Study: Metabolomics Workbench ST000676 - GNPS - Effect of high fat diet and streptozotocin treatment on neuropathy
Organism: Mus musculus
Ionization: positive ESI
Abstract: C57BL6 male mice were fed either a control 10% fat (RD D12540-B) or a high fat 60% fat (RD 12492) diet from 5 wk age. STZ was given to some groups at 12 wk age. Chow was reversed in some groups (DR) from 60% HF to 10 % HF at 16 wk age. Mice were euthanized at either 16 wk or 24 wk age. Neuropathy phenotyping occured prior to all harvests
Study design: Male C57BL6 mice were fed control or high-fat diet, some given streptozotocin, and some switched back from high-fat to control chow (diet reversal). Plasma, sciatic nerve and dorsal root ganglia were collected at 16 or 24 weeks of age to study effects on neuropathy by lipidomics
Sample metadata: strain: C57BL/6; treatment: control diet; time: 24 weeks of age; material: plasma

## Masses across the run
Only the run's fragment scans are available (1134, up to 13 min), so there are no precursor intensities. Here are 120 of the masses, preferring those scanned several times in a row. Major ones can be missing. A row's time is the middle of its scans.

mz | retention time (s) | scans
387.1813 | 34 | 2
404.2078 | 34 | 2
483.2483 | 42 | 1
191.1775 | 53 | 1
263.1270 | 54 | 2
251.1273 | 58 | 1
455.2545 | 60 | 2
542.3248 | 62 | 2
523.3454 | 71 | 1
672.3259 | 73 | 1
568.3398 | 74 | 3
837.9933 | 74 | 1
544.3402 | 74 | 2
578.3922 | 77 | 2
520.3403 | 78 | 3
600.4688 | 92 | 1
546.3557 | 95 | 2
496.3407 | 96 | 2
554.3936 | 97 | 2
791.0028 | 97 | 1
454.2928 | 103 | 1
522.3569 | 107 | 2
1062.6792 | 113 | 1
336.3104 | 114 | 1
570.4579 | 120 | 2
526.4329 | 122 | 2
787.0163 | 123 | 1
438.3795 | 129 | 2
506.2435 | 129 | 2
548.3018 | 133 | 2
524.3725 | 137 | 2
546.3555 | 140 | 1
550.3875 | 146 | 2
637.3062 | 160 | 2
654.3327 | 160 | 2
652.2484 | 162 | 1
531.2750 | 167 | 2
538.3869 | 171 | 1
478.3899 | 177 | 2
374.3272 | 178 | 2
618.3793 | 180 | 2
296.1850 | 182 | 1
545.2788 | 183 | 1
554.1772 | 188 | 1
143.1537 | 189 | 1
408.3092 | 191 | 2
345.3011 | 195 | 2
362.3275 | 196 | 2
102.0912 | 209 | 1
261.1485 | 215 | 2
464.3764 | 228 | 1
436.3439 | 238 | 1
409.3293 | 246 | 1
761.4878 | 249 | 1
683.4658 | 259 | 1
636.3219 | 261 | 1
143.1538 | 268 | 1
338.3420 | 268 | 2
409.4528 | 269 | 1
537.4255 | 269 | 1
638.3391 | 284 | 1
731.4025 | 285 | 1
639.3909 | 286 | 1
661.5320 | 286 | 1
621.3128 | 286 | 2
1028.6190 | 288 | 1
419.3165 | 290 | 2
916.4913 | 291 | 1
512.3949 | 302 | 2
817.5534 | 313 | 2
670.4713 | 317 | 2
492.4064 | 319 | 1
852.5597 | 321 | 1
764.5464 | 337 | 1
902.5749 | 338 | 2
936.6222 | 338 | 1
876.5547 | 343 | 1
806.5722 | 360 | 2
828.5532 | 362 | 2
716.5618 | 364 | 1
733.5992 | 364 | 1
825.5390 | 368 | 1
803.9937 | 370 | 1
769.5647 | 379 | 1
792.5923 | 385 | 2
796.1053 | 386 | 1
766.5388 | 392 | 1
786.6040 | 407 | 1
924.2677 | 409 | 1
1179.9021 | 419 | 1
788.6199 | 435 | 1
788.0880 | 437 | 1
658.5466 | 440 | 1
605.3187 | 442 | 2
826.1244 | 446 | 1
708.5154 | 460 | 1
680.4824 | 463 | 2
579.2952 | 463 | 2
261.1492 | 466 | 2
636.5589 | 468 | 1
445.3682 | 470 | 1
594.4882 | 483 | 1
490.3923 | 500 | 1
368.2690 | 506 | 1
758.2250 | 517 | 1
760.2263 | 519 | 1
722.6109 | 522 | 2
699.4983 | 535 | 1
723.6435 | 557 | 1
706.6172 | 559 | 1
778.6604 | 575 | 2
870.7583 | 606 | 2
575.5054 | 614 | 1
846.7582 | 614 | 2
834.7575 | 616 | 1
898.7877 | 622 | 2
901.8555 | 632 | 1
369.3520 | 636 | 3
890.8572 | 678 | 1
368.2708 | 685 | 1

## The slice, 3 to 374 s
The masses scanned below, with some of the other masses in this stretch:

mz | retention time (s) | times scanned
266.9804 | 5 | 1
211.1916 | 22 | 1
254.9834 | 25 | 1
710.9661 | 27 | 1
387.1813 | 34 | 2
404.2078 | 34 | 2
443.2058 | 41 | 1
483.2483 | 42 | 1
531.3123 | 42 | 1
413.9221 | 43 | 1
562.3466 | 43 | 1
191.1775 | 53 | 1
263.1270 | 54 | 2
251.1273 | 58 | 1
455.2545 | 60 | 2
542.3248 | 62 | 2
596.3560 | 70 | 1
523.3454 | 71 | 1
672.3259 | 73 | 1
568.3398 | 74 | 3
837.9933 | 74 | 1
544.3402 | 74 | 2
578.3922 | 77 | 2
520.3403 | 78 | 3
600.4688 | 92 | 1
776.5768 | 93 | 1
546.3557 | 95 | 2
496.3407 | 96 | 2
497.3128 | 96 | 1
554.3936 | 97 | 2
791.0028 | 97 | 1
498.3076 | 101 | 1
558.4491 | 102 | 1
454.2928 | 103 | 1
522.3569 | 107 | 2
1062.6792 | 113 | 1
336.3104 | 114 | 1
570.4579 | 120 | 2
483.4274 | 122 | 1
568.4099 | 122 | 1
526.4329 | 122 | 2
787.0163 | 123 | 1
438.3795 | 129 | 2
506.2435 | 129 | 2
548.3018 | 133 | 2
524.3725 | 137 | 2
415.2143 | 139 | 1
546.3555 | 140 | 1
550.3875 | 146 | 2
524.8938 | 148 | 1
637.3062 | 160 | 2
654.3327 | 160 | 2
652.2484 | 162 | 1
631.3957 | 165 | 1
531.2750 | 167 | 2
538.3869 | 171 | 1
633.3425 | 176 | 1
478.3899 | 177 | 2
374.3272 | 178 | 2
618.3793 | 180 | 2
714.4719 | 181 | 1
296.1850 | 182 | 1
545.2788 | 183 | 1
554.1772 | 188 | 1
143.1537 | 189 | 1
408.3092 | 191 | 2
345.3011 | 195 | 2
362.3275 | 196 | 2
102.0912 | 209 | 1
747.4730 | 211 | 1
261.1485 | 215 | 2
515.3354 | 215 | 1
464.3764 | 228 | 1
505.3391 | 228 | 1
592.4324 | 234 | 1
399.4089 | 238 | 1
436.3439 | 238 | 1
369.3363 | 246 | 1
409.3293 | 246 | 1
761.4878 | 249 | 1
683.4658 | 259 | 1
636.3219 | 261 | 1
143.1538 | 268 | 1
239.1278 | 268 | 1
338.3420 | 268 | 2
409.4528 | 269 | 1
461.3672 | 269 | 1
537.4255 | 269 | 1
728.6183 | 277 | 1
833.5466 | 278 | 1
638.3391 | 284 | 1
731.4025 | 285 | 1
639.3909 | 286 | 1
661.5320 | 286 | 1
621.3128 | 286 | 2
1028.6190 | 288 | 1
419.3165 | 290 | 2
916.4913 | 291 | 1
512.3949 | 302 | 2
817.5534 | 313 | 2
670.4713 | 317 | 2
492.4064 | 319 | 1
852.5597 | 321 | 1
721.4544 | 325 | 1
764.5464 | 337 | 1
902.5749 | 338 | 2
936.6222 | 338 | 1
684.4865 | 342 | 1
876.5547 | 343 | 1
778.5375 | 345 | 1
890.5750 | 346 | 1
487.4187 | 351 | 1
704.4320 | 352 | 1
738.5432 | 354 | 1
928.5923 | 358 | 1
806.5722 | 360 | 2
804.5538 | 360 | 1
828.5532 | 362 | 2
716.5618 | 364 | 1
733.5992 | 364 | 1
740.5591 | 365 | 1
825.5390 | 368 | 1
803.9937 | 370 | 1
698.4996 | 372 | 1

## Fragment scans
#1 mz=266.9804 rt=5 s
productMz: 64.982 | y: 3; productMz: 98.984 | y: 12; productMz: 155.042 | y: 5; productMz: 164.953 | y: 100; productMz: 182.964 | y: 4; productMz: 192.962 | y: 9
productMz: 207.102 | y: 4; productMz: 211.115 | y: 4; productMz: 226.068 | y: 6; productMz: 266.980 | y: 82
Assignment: Likely inorganic or metal-containing ion. Confidence 0.80.

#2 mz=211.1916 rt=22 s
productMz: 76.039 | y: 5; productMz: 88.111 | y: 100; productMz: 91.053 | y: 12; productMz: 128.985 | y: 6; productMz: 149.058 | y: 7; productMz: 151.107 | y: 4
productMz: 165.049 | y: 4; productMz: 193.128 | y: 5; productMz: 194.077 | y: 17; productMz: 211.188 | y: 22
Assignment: Small ions: 88.111 C5H14N+.

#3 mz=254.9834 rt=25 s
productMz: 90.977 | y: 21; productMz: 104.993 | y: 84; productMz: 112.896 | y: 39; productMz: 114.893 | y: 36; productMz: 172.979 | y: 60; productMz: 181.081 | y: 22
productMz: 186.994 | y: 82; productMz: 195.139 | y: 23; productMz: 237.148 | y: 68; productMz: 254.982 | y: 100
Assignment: Likely salt cluster ion: C5H7O6Na4+. This scan alone may not settle the call. Confidence 0.95.

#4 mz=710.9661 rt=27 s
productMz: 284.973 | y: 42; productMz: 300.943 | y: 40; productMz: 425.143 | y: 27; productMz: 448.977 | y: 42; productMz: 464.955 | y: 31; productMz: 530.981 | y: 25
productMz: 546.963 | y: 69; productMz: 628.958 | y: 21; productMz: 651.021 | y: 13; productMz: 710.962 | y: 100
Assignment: Likely salt cluster ion: C14H24O18PNa7K+. Confidence 0.82.

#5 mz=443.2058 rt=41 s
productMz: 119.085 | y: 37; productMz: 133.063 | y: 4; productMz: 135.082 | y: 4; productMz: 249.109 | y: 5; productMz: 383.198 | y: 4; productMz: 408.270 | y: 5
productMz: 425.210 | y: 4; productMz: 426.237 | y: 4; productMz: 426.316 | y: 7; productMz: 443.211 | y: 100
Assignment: Small ions: 135.082 C9H11O+, 119.085 C9H11+.

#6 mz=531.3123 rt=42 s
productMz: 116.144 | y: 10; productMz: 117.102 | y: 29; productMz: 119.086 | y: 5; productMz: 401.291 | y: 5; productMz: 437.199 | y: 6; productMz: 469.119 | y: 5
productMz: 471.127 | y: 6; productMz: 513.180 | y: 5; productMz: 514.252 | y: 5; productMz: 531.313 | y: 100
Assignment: Small ions: 119.086 C9H11+, 117.102 C5H13N2O+, 116.144 C7H18N+.

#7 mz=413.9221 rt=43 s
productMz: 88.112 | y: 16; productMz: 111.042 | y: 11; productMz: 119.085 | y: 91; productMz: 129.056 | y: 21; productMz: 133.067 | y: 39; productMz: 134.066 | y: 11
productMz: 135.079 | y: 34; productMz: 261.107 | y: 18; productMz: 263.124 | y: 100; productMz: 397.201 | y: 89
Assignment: Small ions: 119.085 C9H11+, 88.112 C5H14N+.

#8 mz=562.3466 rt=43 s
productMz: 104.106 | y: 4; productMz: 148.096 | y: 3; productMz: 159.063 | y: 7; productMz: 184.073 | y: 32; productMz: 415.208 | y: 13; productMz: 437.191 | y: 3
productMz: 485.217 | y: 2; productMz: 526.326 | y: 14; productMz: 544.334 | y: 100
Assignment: Candidate ion formulas, none certain: C30H48N3O7+, score 0.11. Losses from the precursor: H2O to 544.334, 2 H2O to 526.326.

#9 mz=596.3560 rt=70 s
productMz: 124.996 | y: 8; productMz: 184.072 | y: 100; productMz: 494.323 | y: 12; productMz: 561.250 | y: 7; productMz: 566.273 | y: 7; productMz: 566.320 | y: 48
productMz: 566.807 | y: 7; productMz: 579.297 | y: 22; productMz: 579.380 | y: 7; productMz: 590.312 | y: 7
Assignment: A weak lead: PC 20:1;O2, C28H54NO10P, [M+H]+. Confidence 0.59.
Peak formulas, by exact mass: 494.323 = C24H49NO7P+; 184.072 = C5H15NO4P+

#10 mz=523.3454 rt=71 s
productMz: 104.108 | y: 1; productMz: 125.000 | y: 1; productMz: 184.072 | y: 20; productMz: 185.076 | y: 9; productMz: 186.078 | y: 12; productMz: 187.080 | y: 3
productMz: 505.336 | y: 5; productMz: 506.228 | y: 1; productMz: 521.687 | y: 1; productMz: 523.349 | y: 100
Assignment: Losses from the precursor: H2O to 505.336. Small ions: 104.108 C5H14NO+.

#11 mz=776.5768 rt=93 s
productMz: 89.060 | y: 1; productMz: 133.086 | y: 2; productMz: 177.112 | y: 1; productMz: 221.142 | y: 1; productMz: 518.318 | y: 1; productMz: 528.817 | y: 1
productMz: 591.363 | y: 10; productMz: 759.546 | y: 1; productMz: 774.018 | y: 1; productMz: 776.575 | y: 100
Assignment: Ion C38H82NO14+, likely [M+NH4]+ of C38H78O14; structure open. Confidence 0.78.
Peak formulas, by exact mass: 776.575 = C38H82NO14+ precursor; 759.546 = C38H79O14+ loss of NH3; 591.363 = C26H55O14+; 518.318 = C22H48NO12+; 177.112 = C8H17O4+; 133.086 = C6H13O3+; 89.060 = C4H9O2+
Structure candidates for C38H78O14 [M+NH4]+, most likely first: 21% CCCCCCCCCCCCOCCOCCOCCOCCOCCOCCOCCOCCOCCOCCOCCOCCOCCO; 79% none of these

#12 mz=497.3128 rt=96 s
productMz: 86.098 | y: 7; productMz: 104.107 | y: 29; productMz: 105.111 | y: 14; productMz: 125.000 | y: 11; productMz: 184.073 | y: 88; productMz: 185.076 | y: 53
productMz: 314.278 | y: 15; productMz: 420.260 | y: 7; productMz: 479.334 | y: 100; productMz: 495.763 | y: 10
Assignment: Small ions: 104.107 C5H14NO+, 86.098 C5H12N+.

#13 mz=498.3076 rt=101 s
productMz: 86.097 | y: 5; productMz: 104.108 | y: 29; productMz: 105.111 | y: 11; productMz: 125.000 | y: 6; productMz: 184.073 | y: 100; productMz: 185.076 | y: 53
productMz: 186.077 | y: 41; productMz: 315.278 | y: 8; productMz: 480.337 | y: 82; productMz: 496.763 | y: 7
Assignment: Small ions: 104.108 C5H14NO+, 86.097 C5H12N+.

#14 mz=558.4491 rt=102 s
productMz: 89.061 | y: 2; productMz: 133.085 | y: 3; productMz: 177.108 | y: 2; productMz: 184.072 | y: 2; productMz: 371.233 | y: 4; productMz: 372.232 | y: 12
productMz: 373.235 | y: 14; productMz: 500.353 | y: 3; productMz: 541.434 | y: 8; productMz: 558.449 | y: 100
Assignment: Ion formula probably C28H62NO9+. The selected precursor is its M+2 isotope peak.

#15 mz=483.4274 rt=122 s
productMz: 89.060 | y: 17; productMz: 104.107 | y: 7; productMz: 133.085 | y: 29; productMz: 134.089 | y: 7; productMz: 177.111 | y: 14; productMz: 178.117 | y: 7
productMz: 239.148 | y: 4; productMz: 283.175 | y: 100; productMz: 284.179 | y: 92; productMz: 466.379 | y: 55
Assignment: Small ions: 104.107 C5H14NO+, 89.060 C4H9O2+.

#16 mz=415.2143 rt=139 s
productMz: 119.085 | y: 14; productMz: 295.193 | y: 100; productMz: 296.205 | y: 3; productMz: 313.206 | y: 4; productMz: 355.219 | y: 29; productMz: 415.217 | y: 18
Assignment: Candidate ion formulas, none certain: C25H27N4O2+, score 0.34. Small ions: 119.085 C9H11+.

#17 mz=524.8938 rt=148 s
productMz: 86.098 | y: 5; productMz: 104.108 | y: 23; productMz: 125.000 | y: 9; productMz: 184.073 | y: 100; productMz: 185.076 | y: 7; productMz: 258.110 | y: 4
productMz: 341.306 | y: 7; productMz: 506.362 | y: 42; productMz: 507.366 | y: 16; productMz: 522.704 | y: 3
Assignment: Small ions: 104.108 C5H14NO+, 86.098 C5H12N+.

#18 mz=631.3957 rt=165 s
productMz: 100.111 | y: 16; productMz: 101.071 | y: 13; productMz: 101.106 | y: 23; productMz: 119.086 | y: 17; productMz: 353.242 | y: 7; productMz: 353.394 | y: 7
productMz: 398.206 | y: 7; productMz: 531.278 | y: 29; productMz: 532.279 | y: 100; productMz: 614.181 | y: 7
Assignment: Small ions: 119.086 C9H11+, 101.106 C5H13N2+, 101.071 C4H9N2O+, 100.111 C6H14N+.

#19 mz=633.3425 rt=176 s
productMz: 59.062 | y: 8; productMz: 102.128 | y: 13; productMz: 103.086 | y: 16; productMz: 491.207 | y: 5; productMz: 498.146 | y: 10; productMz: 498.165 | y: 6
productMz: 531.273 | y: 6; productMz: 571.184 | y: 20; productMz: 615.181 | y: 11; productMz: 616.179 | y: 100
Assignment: Small ions: 103.086 C4H11N2O+, 102.128 C6H16N+.

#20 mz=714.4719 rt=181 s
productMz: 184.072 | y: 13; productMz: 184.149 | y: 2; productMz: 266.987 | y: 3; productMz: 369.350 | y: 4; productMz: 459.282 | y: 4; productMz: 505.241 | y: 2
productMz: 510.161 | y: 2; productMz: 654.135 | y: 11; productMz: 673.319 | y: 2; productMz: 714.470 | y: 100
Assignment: Probably PS O-32:4, C38H68NO9P, as [M+H]+.

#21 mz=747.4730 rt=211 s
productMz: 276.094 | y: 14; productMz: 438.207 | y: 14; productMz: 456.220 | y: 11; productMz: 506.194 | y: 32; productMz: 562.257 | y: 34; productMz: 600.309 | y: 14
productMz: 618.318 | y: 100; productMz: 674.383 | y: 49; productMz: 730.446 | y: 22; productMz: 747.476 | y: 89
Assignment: Candidate ion formulas, none certain: C43H63N4O7+, score 0.11. Losses from the precursor: NH3 to 730.446.

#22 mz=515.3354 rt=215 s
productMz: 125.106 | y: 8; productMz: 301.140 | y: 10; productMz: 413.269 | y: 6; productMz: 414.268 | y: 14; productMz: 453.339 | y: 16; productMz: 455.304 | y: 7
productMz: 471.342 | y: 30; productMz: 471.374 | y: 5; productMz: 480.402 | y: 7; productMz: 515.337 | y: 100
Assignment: Ion formula probably C29H48NaO6+.

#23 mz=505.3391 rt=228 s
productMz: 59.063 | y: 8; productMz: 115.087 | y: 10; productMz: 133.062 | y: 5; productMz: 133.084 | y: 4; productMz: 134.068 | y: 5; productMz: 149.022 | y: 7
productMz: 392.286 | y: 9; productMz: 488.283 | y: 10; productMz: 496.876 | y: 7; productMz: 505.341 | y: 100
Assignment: Small ions: 115.087 C5H11N2O+.

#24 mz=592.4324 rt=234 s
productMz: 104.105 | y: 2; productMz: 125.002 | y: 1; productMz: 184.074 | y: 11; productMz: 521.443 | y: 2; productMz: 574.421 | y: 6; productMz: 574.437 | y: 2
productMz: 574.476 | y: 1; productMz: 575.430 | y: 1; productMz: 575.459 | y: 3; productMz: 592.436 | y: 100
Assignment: Probably PC O-23:1, C31H62NO7P, as [M+H]+. Confidence 0.72.
Peak formulas, by exact mass: 592.436 = C31H63NO7P+ precursor; 574.421 = C31H61NO6P+ loss of H2O; 184.074 = C5H15NO4P+

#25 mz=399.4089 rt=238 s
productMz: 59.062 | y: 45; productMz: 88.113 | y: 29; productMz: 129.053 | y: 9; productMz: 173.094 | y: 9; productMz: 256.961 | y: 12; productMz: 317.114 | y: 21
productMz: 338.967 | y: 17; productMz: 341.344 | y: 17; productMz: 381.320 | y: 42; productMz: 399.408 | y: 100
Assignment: Small ions: 88.113 C5H14N+.

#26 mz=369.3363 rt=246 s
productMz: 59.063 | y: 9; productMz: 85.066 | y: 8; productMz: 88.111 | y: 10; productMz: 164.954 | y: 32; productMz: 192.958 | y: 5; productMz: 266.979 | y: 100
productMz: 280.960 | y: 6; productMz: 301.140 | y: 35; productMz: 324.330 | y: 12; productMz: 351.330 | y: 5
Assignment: Small ions: 88.111 C5H14N+, 85.066 C5H9O+.

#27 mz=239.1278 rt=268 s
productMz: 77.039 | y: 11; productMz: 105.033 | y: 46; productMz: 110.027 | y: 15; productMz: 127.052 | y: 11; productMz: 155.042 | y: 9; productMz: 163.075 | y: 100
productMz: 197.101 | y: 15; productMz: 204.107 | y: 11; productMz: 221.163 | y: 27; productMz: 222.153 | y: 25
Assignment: Ion C13H19O4+, likely [M+H]+ of C13H18O4; structure open. Confidence 0.77.
Peak formulas, by exact mass: 163.075 = C10H11O2+ loss of C3H8O2; 105.033 = C7H5O+; 77.039 = C6H5+
Structure candidates for C13H18O4 [M+H]+, most likely first: 13% 1-(2-hydroxypropoxy)propan-2-yl benzoate, CC(O)COCC(C)OC(=O)c1ccccc1; 3% 1-(1-hydroxypropan-2-yloxy)propan-2-yl benzoate, CC(CO)OCC(C)OC(=O)c1ccccc1; 84% none of these

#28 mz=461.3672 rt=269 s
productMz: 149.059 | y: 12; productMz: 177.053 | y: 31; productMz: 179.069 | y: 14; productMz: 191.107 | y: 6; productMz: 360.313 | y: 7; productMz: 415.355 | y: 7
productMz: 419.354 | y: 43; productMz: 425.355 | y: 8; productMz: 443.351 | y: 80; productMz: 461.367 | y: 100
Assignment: Ion formula probably C29H49O4+. This scan alone may not settle the call. Confidence 0.80.
Peak formulas, by exact mass: 461.367 = C29H49O4+ precursor; 443.351 = C29H47O3+ loss of H2O; 419.354 = C27H47O3+ loss of C2H2O; 415.355 = C28H47O2+ loss of CH2O2; 191.107 = C12H15O2+; 149.059 = C9H9O2+

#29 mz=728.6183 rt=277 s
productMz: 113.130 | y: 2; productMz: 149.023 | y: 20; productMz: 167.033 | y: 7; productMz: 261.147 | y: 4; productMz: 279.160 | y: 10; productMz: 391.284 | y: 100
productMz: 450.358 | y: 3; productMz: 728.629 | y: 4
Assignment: Candidate ion formulas, none certain: C46H82NO5+, score 0.53. Top candidate: [M+NH4]+ of C46H78O5. If C46H82NO5+: assigned product ions: 391.284 C24H39O4+, 279.160 C16H23O4+, 261.147 C16H21O3+, 167.033 C8H7O4+, 149.023 C8H5O3+.

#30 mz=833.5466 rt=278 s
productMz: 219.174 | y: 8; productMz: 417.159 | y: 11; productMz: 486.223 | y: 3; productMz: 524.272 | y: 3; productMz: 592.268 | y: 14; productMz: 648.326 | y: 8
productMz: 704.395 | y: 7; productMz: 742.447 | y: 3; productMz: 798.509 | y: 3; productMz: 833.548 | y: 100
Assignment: Losses from the precursor: H2O + NH3 to 798.509.

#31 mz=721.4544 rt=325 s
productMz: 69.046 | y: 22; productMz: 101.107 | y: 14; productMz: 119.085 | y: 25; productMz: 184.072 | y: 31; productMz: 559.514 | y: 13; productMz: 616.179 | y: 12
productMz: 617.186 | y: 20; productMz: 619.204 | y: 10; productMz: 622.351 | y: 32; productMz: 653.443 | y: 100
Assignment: Small ions: 119.085 C9H11+, 101.107 C5H13N2+.

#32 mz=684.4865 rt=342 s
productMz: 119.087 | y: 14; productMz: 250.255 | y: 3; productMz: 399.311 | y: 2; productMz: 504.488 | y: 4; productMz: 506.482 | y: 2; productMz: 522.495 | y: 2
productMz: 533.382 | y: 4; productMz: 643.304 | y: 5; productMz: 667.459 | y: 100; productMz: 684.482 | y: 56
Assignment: Losses from the precursor: NH3 to 667.459. Small ions: 119.087 C9H11+.

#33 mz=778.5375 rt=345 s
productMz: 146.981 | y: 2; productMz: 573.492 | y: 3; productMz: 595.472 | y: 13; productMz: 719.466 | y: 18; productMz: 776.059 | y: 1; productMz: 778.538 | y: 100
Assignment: Ion formula probably C42H78NNaO8P+. Confidence 0.51.
Peak formulas, by exact mass: 778.538 = C42H78NNaO8P+ precursor; 719.466 = C39H69NaO8P+ loss of C3H9N; 146.981 = C2H5NaO4P+

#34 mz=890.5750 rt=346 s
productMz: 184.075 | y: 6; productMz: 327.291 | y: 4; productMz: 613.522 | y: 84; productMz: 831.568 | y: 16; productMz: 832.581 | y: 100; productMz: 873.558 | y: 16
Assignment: Composition C46H85NO13P+; not identified further.

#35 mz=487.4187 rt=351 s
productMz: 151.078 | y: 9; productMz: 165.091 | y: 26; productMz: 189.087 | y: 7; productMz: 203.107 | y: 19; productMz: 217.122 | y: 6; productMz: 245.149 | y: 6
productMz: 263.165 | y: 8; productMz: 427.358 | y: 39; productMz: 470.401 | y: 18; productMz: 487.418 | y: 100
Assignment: Candidate ion formulas, none certain: C32H55O3+, score 0.32; C29H59O3S+, score 0.16.

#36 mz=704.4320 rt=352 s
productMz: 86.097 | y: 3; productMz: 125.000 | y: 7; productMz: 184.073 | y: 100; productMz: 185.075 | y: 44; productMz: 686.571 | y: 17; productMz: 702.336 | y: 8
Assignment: Ion formula probably C39H63NO8P+. Confidence 0.65.
Peak formulas, by exact mass: 184.073 = C5H15NO4P+; 125.000 = C2H6O4P+

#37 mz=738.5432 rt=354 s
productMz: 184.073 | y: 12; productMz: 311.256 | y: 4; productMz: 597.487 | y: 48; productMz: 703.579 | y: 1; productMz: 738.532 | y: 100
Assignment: A weak lead: PC O-34:5, C42H76NO7P, [M+H]+. Confidence 0.57.
Peak formulas, by exact mass: 311.256 = C19H35O3+; 184.073 = C5H15NO4P+

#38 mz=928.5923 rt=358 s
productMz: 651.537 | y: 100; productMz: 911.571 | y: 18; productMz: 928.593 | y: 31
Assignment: A weak lead: PI 40:6, C49H83O13P, [M+NH4]+. Confidence 0.58.
Peak formulas, by exact mass: 928.593 = C49H87NO13P+ precursor; 911.571 = C49H84O13P+ loss of NH3

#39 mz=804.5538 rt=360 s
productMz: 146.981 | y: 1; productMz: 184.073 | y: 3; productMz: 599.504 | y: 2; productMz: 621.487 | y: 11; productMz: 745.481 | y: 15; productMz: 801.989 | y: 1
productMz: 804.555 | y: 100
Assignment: Ion C44H80NNaO8P+, likely [M+Na]+ of C44H80NO8P; structure open. Confidence 0.74.
Peak formulas, by exact mass: 804.555 = C44H80NNaO8P+ precursor; 745.481 = C41H71NaO8P+ loss of C3H9N; 146.981 = C2H5NaO4P+

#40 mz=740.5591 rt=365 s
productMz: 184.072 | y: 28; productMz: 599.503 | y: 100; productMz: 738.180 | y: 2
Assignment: Ion formula probably C42H79NO7P+. Confidence 0.78.
Peak formulas, by exact mass: 599.503 = C39H67O4+

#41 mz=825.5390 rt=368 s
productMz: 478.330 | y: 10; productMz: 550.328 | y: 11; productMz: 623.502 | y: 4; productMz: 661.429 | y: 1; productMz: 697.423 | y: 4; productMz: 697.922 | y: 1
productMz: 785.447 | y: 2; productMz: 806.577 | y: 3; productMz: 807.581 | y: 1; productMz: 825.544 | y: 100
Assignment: Ion formula probably C44H78N2O10P+. This scan alone may not settle the call. Confidence 0.73.
Peak formulas, by exact mass: 825.544 = C44H78N2O10P+ precursor; 550.328 = C30H49NO6P+; 478.330 = C24H49NO6P+

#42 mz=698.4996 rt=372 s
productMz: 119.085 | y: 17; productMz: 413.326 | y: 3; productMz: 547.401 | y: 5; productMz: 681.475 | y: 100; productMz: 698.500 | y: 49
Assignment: Ion formula probably C42H68NO7+. Confidence 0.58.
Peak formulas, by exact mass: 698.500 = C42H68NO7+ precursor; 681.475 = C42H65O7+ loss of NH3; 547.401 = C33H55O6+; 119.085 = C9H11+
Structure candidates for C42H64O7 [M+NH4]+, most likely first: 14% CCCCCCCCCCCCCCCCCC(=O)OCC(O)C1OC(c2ccc(C)c(C)c2)OC2COC(c3ccc(C)c(C)c3)OC21; 86% none of these

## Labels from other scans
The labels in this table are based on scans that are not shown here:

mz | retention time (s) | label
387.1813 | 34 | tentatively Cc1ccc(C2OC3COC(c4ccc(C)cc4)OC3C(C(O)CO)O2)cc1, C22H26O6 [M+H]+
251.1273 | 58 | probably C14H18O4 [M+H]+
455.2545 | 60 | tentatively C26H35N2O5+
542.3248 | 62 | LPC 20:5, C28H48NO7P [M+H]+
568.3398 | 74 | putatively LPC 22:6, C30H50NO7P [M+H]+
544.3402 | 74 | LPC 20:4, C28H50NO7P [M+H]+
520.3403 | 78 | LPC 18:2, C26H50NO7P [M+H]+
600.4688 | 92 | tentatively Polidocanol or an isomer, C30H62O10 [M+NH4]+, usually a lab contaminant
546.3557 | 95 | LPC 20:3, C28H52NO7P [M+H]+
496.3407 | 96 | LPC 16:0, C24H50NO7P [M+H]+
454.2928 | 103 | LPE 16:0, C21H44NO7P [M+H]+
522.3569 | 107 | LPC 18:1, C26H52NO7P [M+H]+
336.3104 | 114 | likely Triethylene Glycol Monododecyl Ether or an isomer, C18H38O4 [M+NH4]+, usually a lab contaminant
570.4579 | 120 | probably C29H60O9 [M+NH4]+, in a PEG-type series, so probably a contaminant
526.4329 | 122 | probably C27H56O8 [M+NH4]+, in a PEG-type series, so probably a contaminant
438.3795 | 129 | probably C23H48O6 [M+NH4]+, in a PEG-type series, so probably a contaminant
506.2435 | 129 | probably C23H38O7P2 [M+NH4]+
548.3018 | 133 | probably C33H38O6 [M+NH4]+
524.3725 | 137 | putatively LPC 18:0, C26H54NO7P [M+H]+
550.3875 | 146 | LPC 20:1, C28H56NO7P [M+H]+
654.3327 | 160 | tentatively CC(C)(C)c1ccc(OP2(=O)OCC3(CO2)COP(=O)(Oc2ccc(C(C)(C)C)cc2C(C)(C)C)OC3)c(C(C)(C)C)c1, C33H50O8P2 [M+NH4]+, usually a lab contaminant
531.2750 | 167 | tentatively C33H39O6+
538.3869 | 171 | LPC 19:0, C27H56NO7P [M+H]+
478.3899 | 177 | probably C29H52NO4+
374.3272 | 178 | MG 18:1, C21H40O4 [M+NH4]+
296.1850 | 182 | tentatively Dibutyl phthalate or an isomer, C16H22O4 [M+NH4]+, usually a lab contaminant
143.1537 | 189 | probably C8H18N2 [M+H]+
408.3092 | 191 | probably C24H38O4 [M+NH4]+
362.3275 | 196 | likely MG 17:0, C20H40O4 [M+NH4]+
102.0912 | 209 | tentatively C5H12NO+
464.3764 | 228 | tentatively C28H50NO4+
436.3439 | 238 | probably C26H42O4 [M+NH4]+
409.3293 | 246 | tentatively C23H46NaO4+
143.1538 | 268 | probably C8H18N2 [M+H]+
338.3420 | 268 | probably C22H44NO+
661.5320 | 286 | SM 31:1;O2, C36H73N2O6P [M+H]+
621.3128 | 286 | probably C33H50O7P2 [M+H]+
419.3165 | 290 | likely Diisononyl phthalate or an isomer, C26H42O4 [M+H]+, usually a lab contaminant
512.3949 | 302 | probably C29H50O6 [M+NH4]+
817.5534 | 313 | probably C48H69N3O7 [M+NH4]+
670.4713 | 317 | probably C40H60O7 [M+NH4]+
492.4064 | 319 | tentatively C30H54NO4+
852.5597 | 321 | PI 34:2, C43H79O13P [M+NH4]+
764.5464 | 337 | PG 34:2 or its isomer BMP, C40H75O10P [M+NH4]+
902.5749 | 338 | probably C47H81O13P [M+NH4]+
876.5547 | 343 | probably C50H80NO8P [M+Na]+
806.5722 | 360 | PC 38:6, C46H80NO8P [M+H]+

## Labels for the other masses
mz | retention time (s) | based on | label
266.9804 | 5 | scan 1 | probably an inorganic or metal-containing ion
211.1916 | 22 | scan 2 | unknown
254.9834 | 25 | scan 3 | probably a salt cluster ion
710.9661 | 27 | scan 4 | probably a salt cluster ion
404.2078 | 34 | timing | probably [M+NH4]+ of the molecule that gives 387.1813 (C22H26O6)
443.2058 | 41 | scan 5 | unknown
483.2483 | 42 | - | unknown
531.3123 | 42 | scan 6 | unknown
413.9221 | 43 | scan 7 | unknown
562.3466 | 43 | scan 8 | unknown
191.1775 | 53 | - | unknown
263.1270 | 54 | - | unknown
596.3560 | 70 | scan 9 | tentatively PC 20:1;O2, C28H54NO10P [M+H]+
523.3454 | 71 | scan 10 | unknown
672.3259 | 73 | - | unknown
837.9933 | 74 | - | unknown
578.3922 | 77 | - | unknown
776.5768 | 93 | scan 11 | probably C38H78O14 [M+NH4]+
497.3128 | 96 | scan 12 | unknown
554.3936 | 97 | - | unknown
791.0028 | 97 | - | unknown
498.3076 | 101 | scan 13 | unknown
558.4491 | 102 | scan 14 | perhaps an isotope peak of C28H62NO9+
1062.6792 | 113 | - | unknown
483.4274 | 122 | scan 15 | unknown
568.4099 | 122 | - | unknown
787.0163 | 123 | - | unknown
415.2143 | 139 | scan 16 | unknown
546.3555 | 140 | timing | probably [M+Na]+ of the molecule that gives 524.3725 (putatively LPC 18:0)
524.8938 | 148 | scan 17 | unknown
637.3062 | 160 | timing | probably [M+H]+ of the molecule that gives 654.3327 (C33H50O8P2), usually a lab contaminant
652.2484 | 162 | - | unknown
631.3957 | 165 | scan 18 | unknown
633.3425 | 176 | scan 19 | unknown
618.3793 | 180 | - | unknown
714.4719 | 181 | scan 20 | likely PS O-32:4, C38H68NO9P [M+H]+
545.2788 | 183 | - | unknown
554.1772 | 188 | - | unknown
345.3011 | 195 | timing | probably [M+H]+ of the molecule that gives 362.3275 (likely MG 17:0)
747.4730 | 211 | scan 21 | unknown
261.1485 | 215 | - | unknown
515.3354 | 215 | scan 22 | tentatively C29H48NaO6+
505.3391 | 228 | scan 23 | unknown
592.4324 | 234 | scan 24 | likely PC O-23:1, C31H62NO7P [M+H]+
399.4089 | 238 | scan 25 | unknown
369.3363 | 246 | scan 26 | unknown
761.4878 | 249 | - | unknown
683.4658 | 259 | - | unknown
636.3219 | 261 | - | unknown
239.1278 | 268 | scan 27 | probably C13H18O4 [M+H]+
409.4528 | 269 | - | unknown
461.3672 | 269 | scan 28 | tentatively C29H49O4+
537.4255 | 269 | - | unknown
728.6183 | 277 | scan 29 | unknown
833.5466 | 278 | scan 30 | unknown
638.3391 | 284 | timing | probably [M+NH4]+ of the molecule that gives 621.3128 (C33H50O7P2)
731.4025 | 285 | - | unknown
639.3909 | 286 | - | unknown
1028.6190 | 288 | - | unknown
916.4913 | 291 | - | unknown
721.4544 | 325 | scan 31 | unknown
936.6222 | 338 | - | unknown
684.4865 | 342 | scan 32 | unknown
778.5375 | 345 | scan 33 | tentatively C42H78NNaO8P+
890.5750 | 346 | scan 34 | probably C46H85NO13P+
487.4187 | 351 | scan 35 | unknown
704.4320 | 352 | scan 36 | tentatively C39H63NO8P+
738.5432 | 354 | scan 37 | tentatively PC O-34:5, C42H76NO7P [M+H]+
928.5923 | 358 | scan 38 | tentatively PI 40:6, C49H83O13P [M+NH4]+
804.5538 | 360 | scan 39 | probably C44H80NO8P [M+Na]+
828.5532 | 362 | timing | probably [M+Na]+ of the molecule that gives 806.5722 (PC 38:6)
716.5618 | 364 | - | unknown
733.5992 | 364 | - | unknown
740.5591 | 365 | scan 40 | tentatively C42H79NO7P+
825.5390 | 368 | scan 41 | tentatively C44H78N2O10P+
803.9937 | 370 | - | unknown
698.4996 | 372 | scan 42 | tentatively C42H68NO7+

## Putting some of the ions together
- At 34 s, 2 masses probably come from one molecule, tentatively Cc1ccc(C2OC3COC(c4ccc(C)cc4)OC3C(C(O)CO)O2)cc1 (C22H26O6): 387.1813 [M+H]+ and 404.2078 [M+NH4]+.
- At 137 s, 2 masses probably come from one molecule, putatively LPC 18:0 (C26H54NO7P): 524.3725 [M+H]+ and 546.3555 [M+Na]+.
- At 160 s, 2 masses probably come from one molecule, tentatively CC(C)(C)c1ccc(OP2(=O)OCC3(CO2)COP(=O)(Oc2ccc(C(C)(C)C)cc2C(C)(C)C)OC3)c(C(C)(C)C)c1 (C33H50O8P2), usually a lab contaminant: 654.3327 [M+NH4]+ and 637.3062 [M+H]+.
- At 196 s, 2 masses probably come from one molecule, likely MG 17:0 (C20H40O4): 362.3275 [M+NH4]+ and 345.3011 [M+H]+.
- At 286 s, 2 masses probably come from one molecule, C33H50O7P2: 621.3128 [M+H]+ and 638.3391 [M+NH4]+.
- At 360 s, 2 masses probably come from one molecule, PC 38:6 (C46H80NO8P): 806.5722 [M+H]+ and 828.5532 [M+Na]+.